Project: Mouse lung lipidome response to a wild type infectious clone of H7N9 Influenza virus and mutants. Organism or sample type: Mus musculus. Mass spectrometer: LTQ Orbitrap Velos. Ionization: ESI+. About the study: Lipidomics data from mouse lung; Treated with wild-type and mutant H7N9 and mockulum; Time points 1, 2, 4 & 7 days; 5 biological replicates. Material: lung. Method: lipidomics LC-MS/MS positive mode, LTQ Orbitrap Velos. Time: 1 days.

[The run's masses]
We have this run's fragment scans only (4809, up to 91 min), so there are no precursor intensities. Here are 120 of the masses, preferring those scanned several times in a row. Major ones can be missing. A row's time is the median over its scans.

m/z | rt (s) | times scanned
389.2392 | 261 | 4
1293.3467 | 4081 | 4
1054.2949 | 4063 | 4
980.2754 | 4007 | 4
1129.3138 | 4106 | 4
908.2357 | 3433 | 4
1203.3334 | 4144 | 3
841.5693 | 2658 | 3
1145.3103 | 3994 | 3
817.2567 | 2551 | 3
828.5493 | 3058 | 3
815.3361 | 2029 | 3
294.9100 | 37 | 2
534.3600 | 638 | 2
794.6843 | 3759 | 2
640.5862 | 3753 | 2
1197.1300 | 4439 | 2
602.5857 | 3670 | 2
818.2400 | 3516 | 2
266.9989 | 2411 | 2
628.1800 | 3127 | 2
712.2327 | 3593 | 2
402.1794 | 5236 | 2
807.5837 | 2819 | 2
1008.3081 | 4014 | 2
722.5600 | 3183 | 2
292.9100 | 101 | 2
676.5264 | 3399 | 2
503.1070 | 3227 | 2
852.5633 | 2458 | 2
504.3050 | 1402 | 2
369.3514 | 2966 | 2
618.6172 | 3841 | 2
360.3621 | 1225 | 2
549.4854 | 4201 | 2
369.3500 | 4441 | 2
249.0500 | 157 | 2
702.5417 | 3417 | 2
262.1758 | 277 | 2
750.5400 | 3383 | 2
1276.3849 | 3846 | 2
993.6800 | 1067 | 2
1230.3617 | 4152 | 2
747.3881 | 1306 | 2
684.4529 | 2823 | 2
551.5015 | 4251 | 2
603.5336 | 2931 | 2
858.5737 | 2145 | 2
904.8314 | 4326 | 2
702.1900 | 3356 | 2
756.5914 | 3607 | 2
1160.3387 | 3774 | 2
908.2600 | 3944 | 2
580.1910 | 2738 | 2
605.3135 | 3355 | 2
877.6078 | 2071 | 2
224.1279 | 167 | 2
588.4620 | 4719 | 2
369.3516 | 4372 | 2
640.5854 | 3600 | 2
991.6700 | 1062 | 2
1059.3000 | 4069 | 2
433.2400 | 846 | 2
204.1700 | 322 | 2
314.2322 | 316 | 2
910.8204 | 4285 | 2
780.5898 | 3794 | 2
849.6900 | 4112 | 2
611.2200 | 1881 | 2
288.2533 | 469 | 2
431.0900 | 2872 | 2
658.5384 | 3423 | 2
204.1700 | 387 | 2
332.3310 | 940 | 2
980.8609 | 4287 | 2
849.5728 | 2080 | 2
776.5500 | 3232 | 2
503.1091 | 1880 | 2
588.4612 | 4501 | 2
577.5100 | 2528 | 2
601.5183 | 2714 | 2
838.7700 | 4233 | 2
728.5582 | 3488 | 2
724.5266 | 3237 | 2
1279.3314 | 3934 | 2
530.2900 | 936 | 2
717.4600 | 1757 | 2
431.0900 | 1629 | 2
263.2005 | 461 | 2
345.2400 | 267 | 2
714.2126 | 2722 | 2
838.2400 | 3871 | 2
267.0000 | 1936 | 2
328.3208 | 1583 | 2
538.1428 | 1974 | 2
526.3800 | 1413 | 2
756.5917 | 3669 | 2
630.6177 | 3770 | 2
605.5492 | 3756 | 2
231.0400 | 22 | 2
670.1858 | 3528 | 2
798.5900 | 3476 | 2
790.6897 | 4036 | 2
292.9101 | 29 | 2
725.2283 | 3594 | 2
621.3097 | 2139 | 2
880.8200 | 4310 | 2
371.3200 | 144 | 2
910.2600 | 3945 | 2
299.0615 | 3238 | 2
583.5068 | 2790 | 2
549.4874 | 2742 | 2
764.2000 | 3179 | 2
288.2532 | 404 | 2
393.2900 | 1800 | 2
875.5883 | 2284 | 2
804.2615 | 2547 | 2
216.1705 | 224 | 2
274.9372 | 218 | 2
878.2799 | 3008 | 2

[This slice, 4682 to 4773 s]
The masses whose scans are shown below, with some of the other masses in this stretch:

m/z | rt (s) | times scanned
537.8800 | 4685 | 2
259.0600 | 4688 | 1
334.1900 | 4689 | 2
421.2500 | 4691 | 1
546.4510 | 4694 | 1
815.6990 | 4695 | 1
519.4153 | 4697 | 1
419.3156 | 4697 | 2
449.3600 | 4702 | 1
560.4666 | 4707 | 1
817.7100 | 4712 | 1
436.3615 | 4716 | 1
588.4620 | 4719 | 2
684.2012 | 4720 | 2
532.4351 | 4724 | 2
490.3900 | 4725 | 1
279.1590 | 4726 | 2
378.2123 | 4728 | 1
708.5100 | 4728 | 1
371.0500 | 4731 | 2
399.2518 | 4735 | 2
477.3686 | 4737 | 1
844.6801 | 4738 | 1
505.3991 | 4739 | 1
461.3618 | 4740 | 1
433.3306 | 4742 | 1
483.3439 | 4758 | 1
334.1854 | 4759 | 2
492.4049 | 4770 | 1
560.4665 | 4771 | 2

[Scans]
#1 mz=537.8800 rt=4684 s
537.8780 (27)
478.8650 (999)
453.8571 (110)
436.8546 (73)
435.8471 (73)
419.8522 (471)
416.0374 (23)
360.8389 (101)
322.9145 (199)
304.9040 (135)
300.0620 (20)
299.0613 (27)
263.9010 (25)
Reads as inorganic or metal-containing ion.

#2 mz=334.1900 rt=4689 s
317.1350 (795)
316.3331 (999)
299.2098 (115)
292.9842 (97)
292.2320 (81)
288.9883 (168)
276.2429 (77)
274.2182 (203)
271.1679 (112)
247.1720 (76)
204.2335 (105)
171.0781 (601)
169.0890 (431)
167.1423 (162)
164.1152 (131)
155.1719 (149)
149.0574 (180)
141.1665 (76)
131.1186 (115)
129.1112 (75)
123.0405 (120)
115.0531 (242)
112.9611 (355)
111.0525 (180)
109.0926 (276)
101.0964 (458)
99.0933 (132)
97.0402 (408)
Low-mass fragments fit 131.1186 C6H15N2O+, 101.0964 C6H13O+, 97.0402 C4H5N2O+.

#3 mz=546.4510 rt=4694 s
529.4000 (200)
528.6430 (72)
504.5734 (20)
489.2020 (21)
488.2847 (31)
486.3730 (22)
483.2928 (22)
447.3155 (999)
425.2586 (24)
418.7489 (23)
Best ion formula, uncertain: C34H60NO4+. A better scan would help confirm this. Some main peaks are unassigned, so the spectrum may be mixed.

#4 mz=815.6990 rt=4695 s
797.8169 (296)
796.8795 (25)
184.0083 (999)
Best ion formula, uncertain: C47H96N2O6P+. A better scan would help confirm this.

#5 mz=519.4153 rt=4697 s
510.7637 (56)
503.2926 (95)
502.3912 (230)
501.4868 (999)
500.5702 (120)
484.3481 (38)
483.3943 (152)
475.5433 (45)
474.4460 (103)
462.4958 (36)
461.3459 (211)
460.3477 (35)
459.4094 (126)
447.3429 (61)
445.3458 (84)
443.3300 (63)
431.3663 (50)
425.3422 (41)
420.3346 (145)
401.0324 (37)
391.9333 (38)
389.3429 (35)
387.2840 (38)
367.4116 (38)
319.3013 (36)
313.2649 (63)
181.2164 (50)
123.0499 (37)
Mass differences fit NH3 to 502.3912, 2 H2O to 483.3943.

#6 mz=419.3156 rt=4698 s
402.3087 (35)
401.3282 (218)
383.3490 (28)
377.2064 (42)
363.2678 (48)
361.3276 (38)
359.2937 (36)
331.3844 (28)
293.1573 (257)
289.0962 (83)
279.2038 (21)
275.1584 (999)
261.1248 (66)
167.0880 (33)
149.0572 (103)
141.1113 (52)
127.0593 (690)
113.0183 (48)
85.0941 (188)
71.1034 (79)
Best ion formula, uncertain: C26H43O4+. Some main peaks are unassigned, so the spectrum may be mixed.

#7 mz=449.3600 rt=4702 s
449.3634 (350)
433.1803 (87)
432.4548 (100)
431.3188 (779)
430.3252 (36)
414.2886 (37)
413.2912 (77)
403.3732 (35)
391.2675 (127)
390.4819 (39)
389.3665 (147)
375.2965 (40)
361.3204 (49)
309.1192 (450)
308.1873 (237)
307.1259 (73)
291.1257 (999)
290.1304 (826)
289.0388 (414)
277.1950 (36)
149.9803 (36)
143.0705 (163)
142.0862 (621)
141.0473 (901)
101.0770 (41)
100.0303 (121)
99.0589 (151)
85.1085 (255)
Low-mass fragments fit 143.0705 C7H11O3+, 142.0862 C7H12NO2+.

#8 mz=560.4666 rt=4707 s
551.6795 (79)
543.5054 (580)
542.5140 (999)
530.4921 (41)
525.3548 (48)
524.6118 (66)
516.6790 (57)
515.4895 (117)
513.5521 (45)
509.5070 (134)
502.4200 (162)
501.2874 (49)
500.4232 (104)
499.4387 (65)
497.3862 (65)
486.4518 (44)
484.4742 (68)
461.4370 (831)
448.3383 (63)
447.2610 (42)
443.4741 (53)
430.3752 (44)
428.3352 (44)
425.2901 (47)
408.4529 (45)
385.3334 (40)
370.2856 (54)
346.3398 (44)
Best ion formula, uncertain: C35H62NO4+. A better scan would help confirm this.

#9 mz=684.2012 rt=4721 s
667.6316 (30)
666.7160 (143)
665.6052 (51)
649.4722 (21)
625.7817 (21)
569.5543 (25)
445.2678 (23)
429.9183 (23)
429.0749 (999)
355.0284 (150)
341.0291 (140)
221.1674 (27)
Reads as siloxane background ion. A better scan would help confirm this.

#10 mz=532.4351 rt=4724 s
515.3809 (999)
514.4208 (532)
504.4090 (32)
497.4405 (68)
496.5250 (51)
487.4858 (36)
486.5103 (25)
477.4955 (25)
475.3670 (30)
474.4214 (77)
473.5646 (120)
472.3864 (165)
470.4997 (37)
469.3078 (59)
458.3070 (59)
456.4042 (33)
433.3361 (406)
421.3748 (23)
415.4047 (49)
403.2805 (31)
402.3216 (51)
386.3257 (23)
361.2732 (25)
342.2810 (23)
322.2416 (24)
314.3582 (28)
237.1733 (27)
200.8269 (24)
Best ion formula, uncertain: C33H58NO4+.

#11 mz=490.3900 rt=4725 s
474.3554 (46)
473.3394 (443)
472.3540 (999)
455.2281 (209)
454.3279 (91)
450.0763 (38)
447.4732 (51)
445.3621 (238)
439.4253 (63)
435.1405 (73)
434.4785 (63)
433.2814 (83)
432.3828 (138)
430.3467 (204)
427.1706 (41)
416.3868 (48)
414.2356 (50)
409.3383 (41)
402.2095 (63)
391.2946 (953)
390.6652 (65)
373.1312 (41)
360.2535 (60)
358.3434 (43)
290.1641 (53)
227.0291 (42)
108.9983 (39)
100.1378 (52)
Best ion formula, uncertain: C30H52NO4+. A better scan would help confirm this.

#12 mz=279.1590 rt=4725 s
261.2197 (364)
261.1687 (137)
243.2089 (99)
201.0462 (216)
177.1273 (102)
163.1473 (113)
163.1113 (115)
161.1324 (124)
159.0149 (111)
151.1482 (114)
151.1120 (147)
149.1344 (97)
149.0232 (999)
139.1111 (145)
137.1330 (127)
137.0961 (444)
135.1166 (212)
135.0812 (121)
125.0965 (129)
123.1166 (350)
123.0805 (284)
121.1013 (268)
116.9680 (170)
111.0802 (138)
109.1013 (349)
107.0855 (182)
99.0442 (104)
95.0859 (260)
C16H23O4+; most likely C16H22O4 as [M+H]+. No structure assigned. Class: Benzene and substituted derivatives.
Peak formulas, by exact mass: m/z 177.1273 C12H17O+ | m/z 163.1473 C12H19+ | m/z 163.1113 C11H15O+ | m/z 161.1324 C12H17+ | m/z 151.1482 C11H19+ | m/z 151.1120 C10H15O+ | m/z 149.0232 C8H5O3+ | m/z 139.1111 C9H15O+ | m/z 137.1330 C10H17+ | m/z 137.0961 C9H13O+ | m/z 135.1166 C10H15+ | m/z 135.0812 C9H11O+ | m/z 125.0965 C8H13O+ | m/z 123.1166 C9H15+ | m/z 123.0805 C8H11O+ | m/z 121.1013 C9H13+ | m/z 111.0802 C7H11O+ | m/z 109.1013 C8H13+ | m/z 107.0855 C8H11+ | m/z 99.0442 C5H7O2+ | m/z 95.0859 C7H11+

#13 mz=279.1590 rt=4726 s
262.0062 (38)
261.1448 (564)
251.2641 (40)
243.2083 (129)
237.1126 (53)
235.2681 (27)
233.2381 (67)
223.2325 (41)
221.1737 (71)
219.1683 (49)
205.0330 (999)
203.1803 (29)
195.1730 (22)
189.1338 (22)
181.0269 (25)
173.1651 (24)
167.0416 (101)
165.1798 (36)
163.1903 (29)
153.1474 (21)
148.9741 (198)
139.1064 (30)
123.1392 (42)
The ion is C16H23O4+. A better scan would help confirm this. Some main peaks are unassigned, so the spectrum may be mixed.

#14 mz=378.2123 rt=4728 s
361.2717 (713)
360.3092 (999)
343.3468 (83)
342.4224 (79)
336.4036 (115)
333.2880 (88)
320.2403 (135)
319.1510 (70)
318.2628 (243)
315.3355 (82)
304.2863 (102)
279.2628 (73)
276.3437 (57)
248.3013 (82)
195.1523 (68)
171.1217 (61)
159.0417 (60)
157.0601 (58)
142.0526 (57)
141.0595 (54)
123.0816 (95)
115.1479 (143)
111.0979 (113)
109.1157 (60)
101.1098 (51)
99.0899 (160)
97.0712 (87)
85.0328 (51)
Low-mass fragments fit 157.0601 C6H9N2O3+, 115.1479 C8H19+.

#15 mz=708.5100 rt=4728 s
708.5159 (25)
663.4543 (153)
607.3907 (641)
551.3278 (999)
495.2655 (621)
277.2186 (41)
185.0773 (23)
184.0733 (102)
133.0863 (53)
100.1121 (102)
Mass differences fit C2H7N to 663.4543. Low-mass fragments fit 133.0863 C6H13O3+, 100.1121 C6H14N+.

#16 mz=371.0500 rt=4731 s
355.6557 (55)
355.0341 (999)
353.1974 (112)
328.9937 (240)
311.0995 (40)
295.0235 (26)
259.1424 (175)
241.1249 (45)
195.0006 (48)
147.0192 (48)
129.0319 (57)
Candidate ion formulas, none certain: C17H11N2O8+ 0.12.

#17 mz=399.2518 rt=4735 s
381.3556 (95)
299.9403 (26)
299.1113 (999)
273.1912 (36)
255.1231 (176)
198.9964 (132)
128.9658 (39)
The ion is C18H40O7P+. A better scan would help confirm this. Some main peaks are unassigned, so the spectrum may be mixed.

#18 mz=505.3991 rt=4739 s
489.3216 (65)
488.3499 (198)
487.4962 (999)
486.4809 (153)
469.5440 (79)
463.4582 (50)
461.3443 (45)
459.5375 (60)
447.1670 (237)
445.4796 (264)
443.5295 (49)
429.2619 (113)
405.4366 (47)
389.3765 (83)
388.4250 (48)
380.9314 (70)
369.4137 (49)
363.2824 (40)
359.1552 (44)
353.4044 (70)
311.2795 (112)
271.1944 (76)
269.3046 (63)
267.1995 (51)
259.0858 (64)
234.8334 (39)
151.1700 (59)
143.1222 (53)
Best ion formula, uncertain: C30H53N2O4+. A better scan would help confirm this. Some main peaks are unassigned, so the spectrum may be mixed.

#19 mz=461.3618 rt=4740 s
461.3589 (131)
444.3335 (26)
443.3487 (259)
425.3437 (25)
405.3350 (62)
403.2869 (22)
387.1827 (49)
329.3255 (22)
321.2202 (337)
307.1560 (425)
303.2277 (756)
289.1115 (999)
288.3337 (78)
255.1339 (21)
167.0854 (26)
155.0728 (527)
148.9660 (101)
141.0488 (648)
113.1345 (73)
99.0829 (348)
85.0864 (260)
The ion is C29H49O4+. A better scan would help confirm this. Some main peaks are unassigned, so the spectrum may be mixed.

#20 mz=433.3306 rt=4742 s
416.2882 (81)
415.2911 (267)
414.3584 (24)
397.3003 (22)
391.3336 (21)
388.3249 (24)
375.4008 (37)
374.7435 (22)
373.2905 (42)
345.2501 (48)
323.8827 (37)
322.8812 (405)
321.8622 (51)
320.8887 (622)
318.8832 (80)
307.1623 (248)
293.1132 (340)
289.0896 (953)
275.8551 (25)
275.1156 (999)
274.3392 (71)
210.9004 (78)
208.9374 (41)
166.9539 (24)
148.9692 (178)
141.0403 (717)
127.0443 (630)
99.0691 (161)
Best ion formula, uncertain: C27H45O4+. A better scan would help confirm this. Some main peaks are unassigned, so the spectrum may be mixed.

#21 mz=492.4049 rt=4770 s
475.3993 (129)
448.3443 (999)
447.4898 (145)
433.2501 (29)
Candidate ion formulas, none certain: C30H54NO4+ 0.52. The first would be C30H53NO4 as [M+H]+.

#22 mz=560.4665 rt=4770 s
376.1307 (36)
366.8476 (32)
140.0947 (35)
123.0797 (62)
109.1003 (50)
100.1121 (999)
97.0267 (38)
The ion is C35H62NO4+.
Peak formulas, by exact mass: m/z 123.0797 C8H11O+ | m/z 109.1003 C8H13+ | m/z 100.1121 C6H14N+

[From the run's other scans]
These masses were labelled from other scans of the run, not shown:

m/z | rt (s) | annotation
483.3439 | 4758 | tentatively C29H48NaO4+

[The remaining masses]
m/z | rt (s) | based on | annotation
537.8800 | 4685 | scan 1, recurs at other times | probably an inorganic or metal-containing ion (perhaps background, or a peak's tail)
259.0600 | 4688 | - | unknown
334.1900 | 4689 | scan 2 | unknown
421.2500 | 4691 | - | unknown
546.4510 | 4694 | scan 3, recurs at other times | tentatively C34H60NO4+ (the spectrum may be mixed) (perhaps background, or a peak's tail)
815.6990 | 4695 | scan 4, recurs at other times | tentatively C47H96N2O6P+ (perhaps background, or a peak's tail)
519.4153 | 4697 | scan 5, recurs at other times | unknown (perhaps background, or a peak's tail)
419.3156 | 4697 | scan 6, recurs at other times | tentatively C26H43O4+ (the spectrum may be mixed) (perhaps background, or a peak's tail)
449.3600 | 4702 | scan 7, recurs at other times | unknown (perhaps background, or a peak's tail)
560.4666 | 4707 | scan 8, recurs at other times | tentatively C35H62NO4+ (perhaps background, or a peak's tail)
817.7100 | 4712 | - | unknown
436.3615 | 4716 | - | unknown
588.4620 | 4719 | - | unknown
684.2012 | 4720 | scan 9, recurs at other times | probably a siloxane background ion (perhaps background, or a peak's tail)
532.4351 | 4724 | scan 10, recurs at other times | tentatively C33H58NO4+ (perhaps background, or a peak's tail)
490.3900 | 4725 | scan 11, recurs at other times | tentatively C30H52NO4+ (perhaps background, or a peak's tail)
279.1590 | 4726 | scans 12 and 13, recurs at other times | probably C16H22O4 [M+H]+ (perhaps background, or a peak's tail)
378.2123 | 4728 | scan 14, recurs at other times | unknown (perhaps background, or a peak's tail)
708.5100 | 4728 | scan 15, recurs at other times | unknown (perhaps background, or a peak's tail)
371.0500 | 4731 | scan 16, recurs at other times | unknown (perhaps background, or a peak's tail)
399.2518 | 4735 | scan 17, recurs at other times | probably C18H40O7P+ (the spectrum may be mixed) (perhaps background, or a peak's tail)
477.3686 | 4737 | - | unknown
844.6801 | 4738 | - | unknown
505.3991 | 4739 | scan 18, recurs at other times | tentatively C30H53N2O4+ (the spectrum may be mixed) (perhaps background, or a peak's tail)
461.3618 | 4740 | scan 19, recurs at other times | probably C29H49O4+ (the spectrum may be mixed) (perhaps background, or a peak's tail)
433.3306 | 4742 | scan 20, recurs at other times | tentatively C27H45O4+ (the spectrum may be mixed) (perhaps background, or a peak's tail)
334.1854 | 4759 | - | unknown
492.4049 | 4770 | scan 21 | unknown
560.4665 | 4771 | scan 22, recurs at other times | C35H62NO4+ (perhaps background, or a peak's tail)